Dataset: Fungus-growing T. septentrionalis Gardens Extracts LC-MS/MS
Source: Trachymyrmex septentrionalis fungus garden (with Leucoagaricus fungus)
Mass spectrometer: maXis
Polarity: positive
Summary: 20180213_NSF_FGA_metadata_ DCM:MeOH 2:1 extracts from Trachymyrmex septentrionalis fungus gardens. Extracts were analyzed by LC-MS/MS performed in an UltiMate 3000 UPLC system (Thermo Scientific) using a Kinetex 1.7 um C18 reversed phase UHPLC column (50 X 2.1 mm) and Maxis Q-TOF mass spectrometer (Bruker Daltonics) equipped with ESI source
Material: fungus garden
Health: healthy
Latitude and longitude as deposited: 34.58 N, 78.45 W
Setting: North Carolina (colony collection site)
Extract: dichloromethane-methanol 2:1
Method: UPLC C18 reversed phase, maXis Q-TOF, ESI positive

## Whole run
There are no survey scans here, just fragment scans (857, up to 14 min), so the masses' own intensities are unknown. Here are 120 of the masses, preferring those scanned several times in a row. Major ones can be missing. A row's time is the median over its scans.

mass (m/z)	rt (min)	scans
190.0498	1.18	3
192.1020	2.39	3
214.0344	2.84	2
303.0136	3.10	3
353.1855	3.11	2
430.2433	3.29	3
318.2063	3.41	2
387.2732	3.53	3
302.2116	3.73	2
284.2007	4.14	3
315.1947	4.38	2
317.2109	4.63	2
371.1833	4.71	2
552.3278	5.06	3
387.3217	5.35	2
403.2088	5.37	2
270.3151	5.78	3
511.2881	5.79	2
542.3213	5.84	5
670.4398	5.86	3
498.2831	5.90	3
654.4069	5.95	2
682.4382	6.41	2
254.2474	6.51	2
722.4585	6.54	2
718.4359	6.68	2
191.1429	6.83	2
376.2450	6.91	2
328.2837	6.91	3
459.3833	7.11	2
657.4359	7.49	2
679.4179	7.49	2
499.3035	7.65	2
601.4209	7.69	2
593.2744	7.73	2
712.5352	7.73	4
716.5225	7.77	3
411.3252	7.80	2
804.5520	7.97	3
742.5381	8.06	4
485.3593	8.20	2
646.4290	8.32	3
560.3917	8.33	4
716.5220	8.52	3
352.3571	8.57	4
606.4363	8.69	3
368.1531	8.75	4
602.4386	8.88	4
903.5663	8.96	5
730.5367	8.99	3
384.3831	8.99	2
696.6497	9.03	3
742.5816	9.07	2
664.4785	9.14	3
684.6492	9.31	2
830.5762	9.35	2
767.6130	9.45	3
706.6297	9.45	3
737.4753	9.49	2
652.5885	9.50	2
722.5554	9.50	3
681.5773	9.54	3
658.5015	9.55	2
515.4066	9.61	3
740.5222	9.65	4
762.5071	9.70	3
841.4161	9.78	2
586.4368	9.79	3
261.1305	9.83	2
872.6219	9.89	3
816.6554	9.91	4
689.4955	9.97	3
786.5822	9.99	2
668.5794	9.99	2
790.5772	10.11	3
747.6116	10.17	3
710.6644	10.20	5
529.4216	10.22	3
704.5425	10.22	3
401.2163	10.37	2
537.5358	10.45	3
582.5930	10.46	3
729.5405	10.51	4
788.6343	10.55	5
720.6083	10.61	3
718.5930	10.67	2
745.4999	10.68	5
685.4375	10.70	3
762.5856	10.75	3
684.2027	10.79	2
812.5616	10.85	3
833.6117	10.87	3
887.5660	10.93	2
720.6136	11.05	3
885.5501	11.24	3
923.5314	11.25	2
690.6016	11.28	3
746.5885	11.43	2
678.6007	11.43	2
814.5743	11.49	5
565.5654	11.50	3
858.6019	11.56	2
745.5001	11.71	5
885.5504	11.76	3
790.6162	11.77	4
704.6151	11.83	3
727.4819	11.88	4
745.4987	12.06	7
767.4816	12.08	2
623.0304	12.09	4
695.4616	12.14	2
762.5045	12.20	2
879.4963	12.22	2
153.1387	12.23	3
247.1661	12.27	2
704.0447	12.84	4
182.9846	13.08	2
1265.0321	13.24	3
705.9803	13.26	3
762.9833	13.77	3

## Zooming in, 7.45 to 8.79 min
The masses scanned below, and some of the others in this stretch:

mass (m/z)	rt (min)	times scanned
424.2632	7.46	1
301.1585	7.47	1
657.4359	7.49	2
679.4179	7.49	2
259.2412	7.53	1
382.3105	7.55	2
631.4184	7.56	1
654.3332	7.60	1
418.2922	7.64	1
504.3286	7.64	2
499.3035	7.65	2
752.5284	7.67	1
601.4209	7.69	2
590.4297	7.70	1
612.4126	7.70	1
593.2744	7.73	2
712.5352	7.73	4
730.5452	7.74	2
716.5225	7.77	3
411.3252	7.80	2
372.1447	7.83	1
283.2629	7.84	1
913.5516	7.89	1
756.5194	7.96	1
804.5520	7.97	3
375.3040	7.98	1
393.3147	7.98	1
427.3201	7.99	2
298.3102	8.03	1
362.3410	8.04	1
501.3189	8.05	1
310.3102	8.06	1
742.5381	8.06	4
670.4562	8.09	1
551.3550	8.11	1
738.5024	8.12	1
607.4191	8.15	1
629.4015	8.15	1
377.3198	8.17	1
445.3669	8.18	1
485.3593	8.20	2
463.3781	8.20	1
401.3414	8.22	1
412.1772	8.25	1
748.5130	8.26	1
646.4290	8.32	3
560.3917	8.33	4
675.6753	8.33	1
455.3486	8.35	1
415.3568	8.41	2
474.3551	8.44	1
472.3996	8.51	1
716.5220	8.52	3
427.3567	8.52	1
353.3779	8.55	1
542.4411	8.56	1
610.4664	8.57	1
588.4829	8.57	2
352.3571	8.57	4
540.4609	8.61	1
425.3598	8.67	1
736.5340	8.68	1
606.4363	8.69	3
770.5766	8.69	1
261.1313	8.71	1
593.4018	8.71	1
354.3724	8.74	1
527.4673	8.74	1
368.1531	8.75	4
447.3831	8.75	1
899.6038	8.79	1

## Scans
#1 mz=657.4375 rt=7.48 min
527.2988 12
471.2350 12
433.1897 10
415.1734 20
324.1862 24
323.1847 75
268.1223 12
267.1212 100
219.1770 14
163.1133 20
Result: [M+H]+ of C39H60O8; best candidate, uncertain: CC(C)(C)c1cc(CCC(=O)OCC(CO)(CO)COC(=O)CCc2cc(C(C)(C)C)c(O)c(C(C)(C)C)c2)cc(C(C)(C)C)c1O. Confidence 0.63. Likely class: Benzene and substituted derivatives.
Ranked candidates for C39H60O8 [M+H]+:
CC(C)(C)c1cc(CCC(=O)OCC(CO)(CO)COC(=O)CCc2cc(C(C)(C)C)c(O)c(C(C)(C)C)c2)cc(C(C)(C)C)c1O: 0.63
CC(C)(C)c1cc(CCC(=O)OCC(C)(COC(=O)CCc2cc(C(C)(C)C)c(O)c(C(C)(C)C)c2)C(O)O)cc(C(C)(C)C)c1O: 0.07
something else: 0.30
Peak assignments:
527.2988: C31H43O7+ (C8H18O lost)
471.2350: C27H35O7+ (C12H26O lost)
415.1734: C23H27O7+
323.1847: C18H27O5+
267.1212: C14H19O5+

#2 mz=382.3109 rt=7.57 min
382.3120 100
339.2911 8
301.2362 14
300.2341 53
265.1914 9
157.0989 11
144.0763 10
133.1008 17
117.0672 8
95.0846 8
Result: Ion formula probably C26H40NO+. Confidence 0.64.
Peak assignments:
382.3120: C26H40NO+ (precursor)
339.2911: C24H37N+•
300.2341: C20H30NO+ (C6H10 lost)
133.1008: C10H13+
95.0846: C7H11+

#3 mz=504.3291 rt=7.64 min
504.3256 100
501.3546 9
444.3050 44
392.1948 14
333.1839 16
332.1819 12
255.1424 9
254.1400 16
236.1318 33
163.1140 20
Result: Composition C27H47NNaO6+; not identified further. A better scan would help confirm this.

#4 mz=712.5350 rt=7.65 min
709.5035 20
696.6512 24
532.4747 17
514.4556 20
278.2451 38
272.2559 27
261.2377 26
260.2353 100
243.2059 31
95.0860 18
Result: Ion formula probably C40H74NO9+.

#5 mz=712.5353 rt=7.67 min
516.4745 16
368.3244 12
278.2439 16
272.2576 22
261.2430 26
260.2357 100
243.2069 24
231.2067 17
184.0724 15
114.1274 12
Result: Ion formula probably C40H74NO9+. Confidence 0.89. Likely class: Sphingolipids.
Peak assignments:
272.2576: C16H34NO2+
261.2430: C15H33O3+
260.2357: C18H30N+
114.1274: C7H16N+

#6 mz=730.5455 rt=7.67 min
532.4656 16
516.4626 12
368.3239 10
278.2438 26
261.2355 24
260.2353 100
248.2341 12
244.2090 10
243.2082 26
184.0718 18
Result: Ion formula probably C40H76NO10+. Another ion of the same compound would help confirm this. Confidence 0.65.
Peak assignments:
532.4656: C38H60O+•
516.4626: C30H62NO5+

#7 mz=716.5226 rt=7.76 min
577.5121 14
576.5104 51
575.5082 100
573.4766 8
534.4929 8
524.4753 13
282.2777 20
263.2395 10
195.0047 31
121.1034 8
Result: Level 3: PE 34:2 | C39H74NO8P | [M+H]+.
Peak assignments:
576.5104: C33H71NO4P+ (C6H4O4 lost)
575.5082: C37H67O4+ (C2H8NO4P lost)
282.2777: C18H36NO+
195.0047: C5H8O6P+

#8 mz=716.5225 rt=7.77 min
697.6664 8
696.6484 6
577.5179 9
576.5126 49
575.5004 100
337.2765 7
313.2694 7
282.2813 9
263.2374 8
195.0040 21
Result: PE 34:2, C39H74NO8P, [M+H]+; phosphatidylethanolamine by its class-specific fragments.
Peak assignments:
576.5126: C33H71NO4P+ (C6H4O4 lost)
575.5004: C37H67O4+ (C2H8NO4P lost)
282.2813: C18H36NO+
263.2374: C18H31O+
195.0040: C5H8O6P+

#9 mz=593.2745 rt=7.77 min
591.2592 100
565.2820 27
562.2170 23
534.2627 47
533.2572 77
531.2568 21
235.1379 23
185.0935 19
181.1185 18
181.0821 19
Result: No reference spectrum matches. No confident formula. Mass differences fit CO to 565.2820, C2H4O2 to 533.2572.

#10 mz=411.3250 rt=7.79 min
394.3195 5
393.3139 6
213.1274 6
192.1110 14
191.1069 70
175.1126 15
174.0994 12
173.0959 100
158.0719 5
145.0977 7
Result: Composition C28H43O2+; not identified further. Confidence 1.00. Likely class: Steroids and steroid derivatives.
Peak assignments:
393.3139: C28H41O+ (H2O lost)
213.1274: C15H17O+ (C13H26O lost)
191.1069: C12H15O2+
175.1126: C12H15O+
173.0959: C12H13O+

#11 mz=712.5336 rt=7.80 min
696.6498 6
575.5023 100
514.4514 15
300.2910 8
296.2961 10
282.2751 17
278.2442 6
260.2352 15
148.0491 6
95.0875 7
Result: Ion formula probably C40H74NO9+. A better scan would help confirm this. Confidence 0.85.
Peak assignments:
575.5023: C37H67O4+ (C3H7NO5 lost)
514.4514: C38H58+•
300.2910: C18H38NO2+
296.2961: C19H38NO+

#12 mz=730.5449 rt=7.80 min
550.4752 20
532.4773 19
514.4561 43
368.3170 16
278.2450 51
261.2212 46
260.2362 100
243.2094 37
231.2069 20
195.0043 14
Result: Probably HexCer 34:2;O4, C40H75NO10, as [M+H]+. Confidence 0.75.
Peak assignments:
550.4752: C38H62O2+•
368.3170: C22H42NO3+
261.2212: C18H29O+
260.2362: C18H30N+
243.2094: C18H27+

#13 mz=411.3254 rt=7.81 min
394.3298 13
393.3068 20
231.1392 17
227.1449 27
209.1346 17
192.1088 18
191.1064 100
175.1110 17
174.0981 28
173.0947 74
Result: Composition C28H43O2+; not identified further.

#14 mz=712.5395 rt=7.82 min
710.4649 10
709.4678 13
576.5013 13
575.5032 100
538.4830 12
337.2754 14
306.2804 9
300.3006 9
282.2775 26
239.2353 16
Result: Ion formula probably C40H74NO9+. A better scan would help confirm this. Confidence 0.74.
Peak assignments:
576.5013: C36H66NO4+ (C4H8O5 lost)
575.5032: C37H67O4+ (C3H7NO5 lost)
538.4830: C33H64NO4+ (C7H10O5 lost)
337.2754: C21H37O3+
306.2804: C20H36NO+
282.2775: C18H36NO+
239.2353: C16H31O+

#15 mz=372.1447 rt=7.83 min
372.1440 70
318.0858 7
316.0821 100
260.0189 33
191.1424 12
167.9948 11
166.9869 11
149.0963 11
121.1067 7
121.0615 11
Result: Ion C21H26NOS2+, likely [M+H]+ of C21H25NOS2; structure open. Confidence 0.91. Likely class: Benzothiazoles.
Ranked candidates for C21H25NOS2 [M+H]+:
CC(C)(C)c1cc(Sc2nc3ccccc3s2)cc(C(C)(C)C)c1O (in silico): 0.10
CC(C)(C)c1cc(Sc2nc3ccccc3s2)c(O)c(C(C)(C)C)c1 (in silico): 0.06
something else: 0.84
Peak assignments:
372.1440: C21H26NOS2+ (precursor)
316.0821: C17H18NOS2+ (C4H8 lost)
260.0189: C13H10NOS2+ (C8H16 lost)
191.1424: C13H19O+ (C8H7NS2 lost)
167.9948: C7H6NS2+
166.9869: C7H5NS2+•
149.0963: C10H13O+

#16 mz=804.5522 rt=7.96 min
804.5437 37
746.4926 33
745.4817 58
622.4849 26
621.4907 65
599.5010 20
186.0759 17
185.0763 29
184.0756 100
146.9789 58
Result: Composition C44H80NNaO8P+; not identified further. Confidence 0.98. Likely class: Glycerophospholipids.
Peak assignments:
804.5437: C44H80NNaO8P+ (precursor)
745.4817: C41H71NaO8P+ (C3H9N lost)
186.0759: C8H12NO4+
184.0756: C12H10NO+

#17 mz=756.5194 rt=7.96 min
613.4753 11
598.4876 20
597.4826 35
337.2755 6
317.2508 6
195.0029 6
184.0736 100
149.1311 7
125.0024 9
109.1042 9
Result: A weak lead: PS O-35:4, C41H74NO9P, [M+H]+. Confidence 0.58.
Peak assignments:
613.4753: C39H66O3P+
337.2755: C21H37O3+
184.0736: C5H15NO4P+

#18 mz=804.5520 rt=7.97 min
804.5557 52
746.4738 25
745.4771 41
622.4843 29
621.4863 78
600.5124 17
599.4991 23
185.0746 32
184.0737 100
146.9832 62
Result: Composition C44H80NNaO8P+; not identified further. Confidence 0.98. Likely class: Glycerophospholipids.
Peak assignments:
804.5557: C44H80NNaO8P+ (precursor)
746.4738: C40H70NNaO8P+ (C4H10 lost)
745.4771: C41H71NaO8P+ (C3H9N lost)
146.9832: C4H4O4P+

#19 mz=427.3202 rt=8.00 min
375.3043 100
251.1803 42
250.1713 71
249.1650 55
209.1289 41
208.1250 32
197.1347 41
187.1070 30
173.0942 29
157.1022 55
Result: Ion formula probably C28H43O3+. Much of the strong signal is not assigned to this ion.

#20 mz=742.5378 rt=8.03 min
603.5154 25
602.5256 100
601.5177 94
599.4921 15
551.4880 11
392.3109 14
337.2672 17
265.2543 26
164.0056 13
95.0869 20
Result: PE 36:3, C41H76NO8P, [M+H]+; phosphatidylethanolamine by its class-specific fragments.
Peak assignments:
602.5256: C35H73NO4P+ (C6H4O4 lost)
601.5177: C39H69O4+ (C2H8NO4P lost)
265.2543: C18H33O+

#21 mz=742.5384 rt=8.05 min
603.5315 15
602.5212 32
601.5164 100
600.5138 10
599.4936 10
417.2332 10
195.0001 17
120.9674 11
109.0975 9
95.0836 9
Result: PE 36:3, C41H76NO8P, [M+H]+; phosphatidylethanolamine by its class-specific fragments. Only the total of carbons and double bonds is known.
Peak assignments:
601.5164: C39H69O4+ (C2H8NO4P lost)
600.5138: C35H71NO4P+ (C6H6O4 lost)
120.9674: C2H2O4P+

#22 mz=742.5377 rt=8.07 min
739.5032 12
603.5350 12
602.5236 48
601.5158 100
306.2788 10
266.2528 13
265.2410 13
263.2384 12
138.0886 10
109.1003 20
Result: Composition C41H77NO8P+; not identified further. Confidence 0.99.
Peak assignments:
603.5350: C39H71O4+ (C2H6NO4P lost)
602.5236: C35H73NO4P+ (C6H4O4 lost)
601.5158: C39H69O4+ (C2H8NO4P lost)
306.2788: C20H36NO+
263.2384: C18H31O+
109.1003: C8H13+

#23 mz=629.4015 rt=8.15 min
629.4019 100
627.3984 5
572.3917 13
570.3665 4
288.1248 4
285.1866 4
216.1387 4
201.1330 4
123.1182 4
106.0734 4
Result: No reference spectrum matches. No confident formula. Fragments with one fitting formula: 123.1182 C9H15+.

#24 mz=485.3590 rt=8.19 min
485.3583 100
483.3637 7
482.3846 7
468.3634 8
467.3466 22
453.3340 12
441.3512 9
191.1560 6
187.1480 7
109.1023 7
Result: Ion C29H50NaO4+, likely [M+Na]+ of C29H50O4; structure open. Another ion of the same compound would help confirm this. Confidence 0.90.
Peak assignments:
485.3583: C29H50NaO4+ (precursor)
467.3466: C29H48NaO3+ (H2O lost)
453.3340: C28H46NaO3+ (CH4O lost)
187.1480: C14H19+
109.1023: C8H13+

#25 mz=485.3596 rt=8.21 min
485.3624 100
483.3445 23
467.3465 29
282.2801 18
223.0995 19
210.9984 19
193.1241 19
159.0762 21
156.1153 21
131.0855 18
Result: Composition C29H50NaO4+; not identified further. Another ion of the same compound would help confirm this.

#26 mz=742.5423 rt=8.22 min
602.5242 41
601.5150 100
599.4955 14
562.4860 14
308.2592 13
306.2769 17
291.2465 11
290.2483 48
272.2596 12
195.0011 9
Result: Probably PE 36:3, C41H76NO8P, as [M+H]+. A better scan would help confirm this. Confidence 0.86.
Peak assignments:
602.5242: C35H73NO4P+ (C6H4O4 lost)
562.4860: C35H64NO4+ (C6H13O4P lost)
308.2592: C19H34NO2+
290.2483: C19H32NO+
272.2596: C16H34NO2+

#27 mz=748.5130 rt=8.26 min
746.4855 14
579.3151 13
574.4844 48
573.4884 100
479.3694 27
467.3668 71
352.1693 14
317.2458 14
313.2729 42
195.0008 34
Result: Ion formula probably C39H75NO10P+. Confidence 0.58.
Peak assignments:
579.3151: C27H50NO10P+•
574.4844: C36H64NO4+
573.4884: C37H65O4+
467.3668: C28H52O3P+
317.2458: C21H33O2+
313.2729: C19H37O3+

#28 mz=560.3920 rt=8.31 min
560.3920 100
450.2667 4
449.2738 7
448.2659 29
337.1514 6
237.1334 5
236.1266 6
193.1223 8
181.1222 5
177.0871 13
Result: Ion C31H55NNaO6+, likely [M+Na]+ of C31H55NO6; structure open. A better scan would help confirm this. Confidence 0.74.
Peak assignments:
560.3920: C31H55NNaO6+ (precursor)
449.2738: C23H40NNaO6+•
448.2659: C23H39NNaO6+ (C8H16 lost)
337.1514: C15H24NNaO6+•
237.1334: C10H21O6+
193.1223: C12H17O2+
181.1222: C11H17O2+

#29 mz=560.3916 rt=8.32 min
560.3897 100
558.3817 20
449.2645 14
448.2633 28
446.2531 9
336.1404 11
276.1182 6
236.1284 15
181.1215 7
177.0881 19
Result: Ion formula probably C31H55NNaO6+. A better scan would help confirm this.

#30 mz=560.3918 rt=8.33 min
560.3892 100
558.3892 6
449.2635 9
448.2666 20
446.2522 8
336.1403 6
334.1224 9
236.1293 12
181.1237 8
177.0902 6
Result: Ion C31H55NNaO6+, likely [M+Na]+ of C31H55NO6; structure open. A better scan would help confirm this. Confidence 0.77.
Peak assignments:
560.3892: C31H55NNaO6+ (precursor)
448.2666: C23H39NNaO6+ (C8H16 lost)
446.2522: C23H37NNaO6+ (C8H18 lost)
336.1403: C15H23NNaO6+
236.1293: C13H18NO3+
181.1237: C11H17O2+

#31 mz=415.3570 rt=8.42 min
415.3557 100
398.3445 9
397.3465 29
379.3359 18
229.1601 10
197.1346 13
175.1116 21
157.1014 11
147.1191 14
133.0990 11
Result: Composition C28H47O2+; not identified further.

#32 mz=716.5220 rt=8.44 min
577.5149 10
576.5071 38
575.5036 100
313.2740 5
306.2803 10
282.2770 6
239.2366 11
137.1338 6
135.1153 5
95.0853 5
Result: Fragments are those of a phosphatidylethanolamine. Mass fits PE 34:2, C39H74NO8P, as [M+H]+.
Peak assignments:
575.5036: C37H67O4+ (C2H8NO4P lost)
313.2740: C19H37O3+
306.2803: C20H36NO+
239.2366: C16H31O+
137.1338: C10H17+
95.0853: C7H11+

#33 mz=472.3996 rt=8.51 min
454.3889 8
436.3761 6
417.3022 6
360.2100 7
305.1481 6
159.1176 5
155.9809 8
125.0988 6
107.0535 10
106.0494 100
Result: Composition C27H54NO5+; not identified further. Confidence 0.98.
Peak assignments:
454.3889: C27H52NO4+ (H2O lost)
436.3761: C27H50NO3+ (2 H2O lost)
159.1176: C12H15+
106.0494: C3H8NO3+

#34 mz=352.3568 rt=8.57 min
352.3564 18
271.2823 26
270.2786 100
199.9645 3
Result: Ion C23H46NO+, likely [M+H]+ of C23H45NO; structure open. Confidence 0.91.
Ranked candidates for C23H45NO [M+H]+:
N-cyclohexylheptadecanamide, CCCCCCCCCCCCCCCCC(=O)NC1CCCCC1: 0.25
CCCCCCCCCCCCCCCC(=O)N(C)C1CCCCC1 (in silico): 0.04
something else: 0.71
Peak assignments:
352.3564: C23H46NO+ (precursor)
270.2786: C17H36NO+ (C6H10 lost)

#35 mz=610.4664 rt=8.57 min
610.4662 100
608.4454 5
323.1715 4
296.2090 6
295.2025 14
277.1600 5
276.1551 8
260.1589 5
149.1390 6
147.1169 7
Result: Ion C33H65NNaO7+, likely [M+Na]+ of C33H65NO7; structure open. Another ion of the same compound would help confirm this. Confidence 0.79.
Peak assignments:
610.4662: C33H65NNaO7+ (precursor)
296.2090: C13H30NO6+
147.1169: C11H15+

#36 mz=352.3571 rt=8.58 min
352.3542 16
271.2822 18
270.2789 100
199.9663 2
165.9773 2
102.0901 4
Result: Ion C23H46NO+, likely [M+H]+ of C23H45NO; structure open. Confidence 0.91.
Ranked candidates for C23H45NO [M+H]+:
N-cyclohexylheptadecanamide, CCCCCCCCCCCCCCCCC(=O)NC1CCCCC1: 0.25
CCCCCCCCCCCCCCCC(=O)N(C)C1CCCCC1 (in silico): 0.04
something else: 0.71
Peak assignments:
352.3542: C23H46NO+ (precursor)
270.2789: C17H36NO+ (C6H10 lost)

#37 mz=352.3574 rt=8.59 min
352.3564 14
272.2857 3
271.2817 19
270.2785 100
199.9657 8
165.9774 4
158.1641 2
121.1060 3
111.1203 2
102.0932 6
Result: Ion C23H46NO+, likely [M+H]+ of C23H45NO; structure open. A better scan would help confirm this. Confidence 0.75.
Ranked candidates for C23H45NO [M+H]+:
N-cyclohexylheptadecanamide, CCCCCCCCCCCCCCCCC(=O)NC1CCCCC1: 0.31
CCCCCCCCCCCCCCCC(=O)N(C)C1CCCCC1 (in silico): 0.04
something else: 0.65
Peak assignments:
352.3564: C23H46NO+ (precursor)
270.2785: C17H36NO+ (C6H10 lost)

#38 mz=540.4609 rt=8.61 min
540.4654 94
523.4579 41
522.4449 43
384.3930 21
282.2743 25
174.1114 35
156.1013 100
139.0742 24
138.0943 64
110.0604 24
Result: A weak lead: Cer 32:2;O4, C32H61NO5, [M+H]+.

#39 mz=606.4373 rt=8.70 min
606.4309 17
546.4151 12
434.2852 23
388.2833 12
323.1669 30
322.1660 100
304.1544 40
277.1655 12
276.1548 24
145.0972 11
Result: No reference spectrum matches. No confident formula. Mass differences fit C2H4O2 to 546.4151.

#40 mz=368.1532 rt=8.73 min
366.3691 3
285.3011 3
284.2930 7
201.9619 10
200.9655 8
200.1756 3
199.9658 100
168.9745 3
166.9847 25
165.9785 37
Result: Ion formula probably C19H30NS3+. Much of the strong signal is not assigned to this ion.

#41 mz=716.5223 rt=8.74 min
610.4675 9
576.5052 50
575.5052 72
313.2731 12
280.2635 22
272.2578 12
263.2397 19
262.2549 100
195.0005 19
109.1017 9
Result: [M+H]+ of PE 34:2, C39H74NO8P (rule-based lipid annotation).
Peak assignments:
575.5052: C37H67O4+ (C2H8NO4P lost)
313.2731: C19H37O3+
280.2635: C18H34NO+
272.2578: C16H34NO2+
262.2549: C18H32N+
109.1017: C8H13+

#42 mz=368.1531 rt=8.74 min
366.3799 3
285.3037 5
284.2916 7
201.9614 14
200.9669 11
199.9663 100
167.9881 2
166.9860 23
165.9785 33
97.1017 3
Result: Ion formula probably C19H30NS3+. Much of the strong signal is not assigned to this ion.

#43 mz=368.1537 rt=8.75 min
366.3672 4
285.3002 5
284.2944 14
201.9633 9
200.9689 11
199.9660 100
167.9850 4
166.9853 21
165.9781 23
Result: Ion formula probably C19H30NS3+. Much of the strong signal is not assigned to this ion.

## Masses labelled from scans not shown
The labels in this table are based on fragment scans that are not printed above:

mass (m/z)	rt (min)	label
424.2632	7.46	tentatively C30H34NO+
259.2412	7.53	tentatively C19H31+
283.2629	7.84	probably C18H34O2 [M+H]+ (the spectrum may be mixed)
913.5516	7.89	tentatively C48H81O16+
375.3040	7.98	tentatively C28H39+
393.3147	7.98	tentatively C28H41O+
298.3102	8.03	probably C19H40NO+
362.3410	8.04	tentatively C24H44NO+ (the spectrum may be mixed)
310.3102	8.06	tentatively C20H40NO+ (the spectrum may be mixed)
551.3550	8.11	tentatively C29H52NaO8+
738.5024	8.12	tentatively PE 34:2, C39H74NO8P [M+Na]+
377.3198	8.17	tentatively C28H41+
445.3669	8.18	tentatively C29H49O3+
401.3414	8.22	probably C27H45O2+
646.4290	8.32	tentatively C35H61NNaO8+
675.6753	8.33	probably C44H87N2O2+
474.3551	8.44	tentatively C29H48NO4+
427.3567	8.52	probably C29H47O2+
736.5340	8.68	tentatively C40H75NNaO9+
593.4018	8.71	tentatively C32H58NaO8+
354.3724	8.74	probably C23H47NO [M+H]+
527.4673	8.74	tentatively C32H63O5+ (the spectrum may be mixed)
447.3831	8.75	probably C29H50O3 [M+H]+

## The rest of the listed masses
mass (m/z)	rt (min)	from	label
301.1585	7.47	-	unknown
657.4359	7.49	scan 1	tentatively CC(C)(C)c1cc(CCC(=O)OCC(CO)(CO)COC(=O)CCc2cc(C(C)(C)C)c(O)c(C(C)(C)C)c2)cc(C(C)(C)C)c1O, C39H60O8 [M+H]+, usually a lab contaminant
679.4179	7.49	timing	probably [M+Na]+ of the molecule that gives 657.4359 (C39H60O8), usually a lab contaminant
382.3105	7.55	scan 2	tentatively C26H40NO+
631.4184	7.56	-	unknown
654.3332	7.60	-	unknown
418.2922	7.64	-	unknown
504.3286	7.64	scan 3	probably C27H47NNaO6+
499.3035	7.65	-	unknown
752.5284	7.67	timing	probably [M+Na]+ of the molecule that gives 730.5452 (likely HexCer 34:2;O4)
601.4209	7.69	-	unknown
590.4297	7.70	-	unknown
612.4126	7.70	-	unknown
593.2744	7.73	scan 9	unknown
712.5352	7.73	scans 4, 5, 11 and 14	tentatively C40H74NO9+
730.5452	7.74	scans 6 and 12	likely HexCer 34:2;O4, C40H75NO10 [M+H]+
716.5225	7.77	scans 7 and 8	PE 34:2, C39H74NO8P [M+H]+
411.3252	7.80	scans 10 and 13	C28H43O2+
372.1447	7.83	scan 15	probably C21H25NOS2 [M+H]+
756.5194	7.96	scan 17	tentatively PS O-35:4, C41H74NO9P [M+H]+
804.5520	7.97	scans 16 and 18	C44H80NNaO8P+
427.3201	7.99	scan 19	tentatively C28H43O3+ (the spectrum may be mixed)
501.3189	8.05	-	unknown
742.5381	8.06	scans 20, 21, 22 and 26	PE 36:3, C41H76NO8P [M+H]+
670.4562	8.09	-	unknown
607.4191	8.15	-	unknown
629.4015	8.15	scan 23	unknown
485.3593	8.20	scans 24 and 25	probably C29H50O4 [M+Na]+
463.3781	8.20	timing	probably [M+H]+ of the molecule that gives 485.3593 (C29H50O4)
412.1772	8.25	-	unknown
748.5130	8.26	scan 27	tentatively C39H75NO10P+
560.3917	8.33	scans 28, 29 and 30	probably C31H55NO6 [M+Na]+
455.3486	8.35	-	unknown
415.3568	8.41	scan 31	probably C28H47O2+
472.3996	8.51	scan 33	C27H54NO5+
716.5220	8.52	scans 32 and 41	PE 34:2, C39H74NO8P [M+H]+
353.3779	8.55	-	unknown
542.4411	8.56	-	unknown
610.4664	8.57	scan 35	probably C33H65NO7 [M+Na]+
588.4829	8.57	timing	probably [M+H]+ of the molecule that gives 610.4664 (C33H65NO7)
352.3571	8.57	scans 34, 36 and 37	probably C23H45NO [M+H]+
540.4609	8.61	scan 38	tentatively Cer 32:2;O4, C32H61NO5 [M+H]+
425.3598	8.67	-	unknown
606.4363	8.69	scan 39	unknown
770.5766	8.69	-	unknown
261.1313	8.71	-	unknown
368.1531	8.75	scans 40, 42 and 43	tentatively C19H30NS3+ (the spectrum may be mixed)
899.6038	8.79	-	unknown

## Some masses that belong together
- At 7.49 min, 2 masses probably come from one molecule, tentatively CC(C)(C)c1cc(CCC(=O)OCC(CO)(CO)COC(=O)CCc2cc(C(C)(C)C)c(O)c(C(C)(C)C)c2)cc(C(C)(C)C)c1O (C39H60O8), usually a lab contaminant: 657.4359 [M+H]+ and 679.4179 [M+Na]+.
- At 7.74 min, 2 masses probably come from one molecule, likely HexCer 34:2;O4 (C40H75NO10): 730.5452 [M+H]+ and 752.5284 [M+Na]+.
- At 8.20 min, 2 masses probably come from one molecule, C29H50O4: 485.3593 [M+Na]+ and 463.3781 [M+H]+.
- At 8.57 min, 2 masses probably come from one molecule, C33H65NO7: 610.4664 [M+Na]+ and 588.4829 [M+H]+.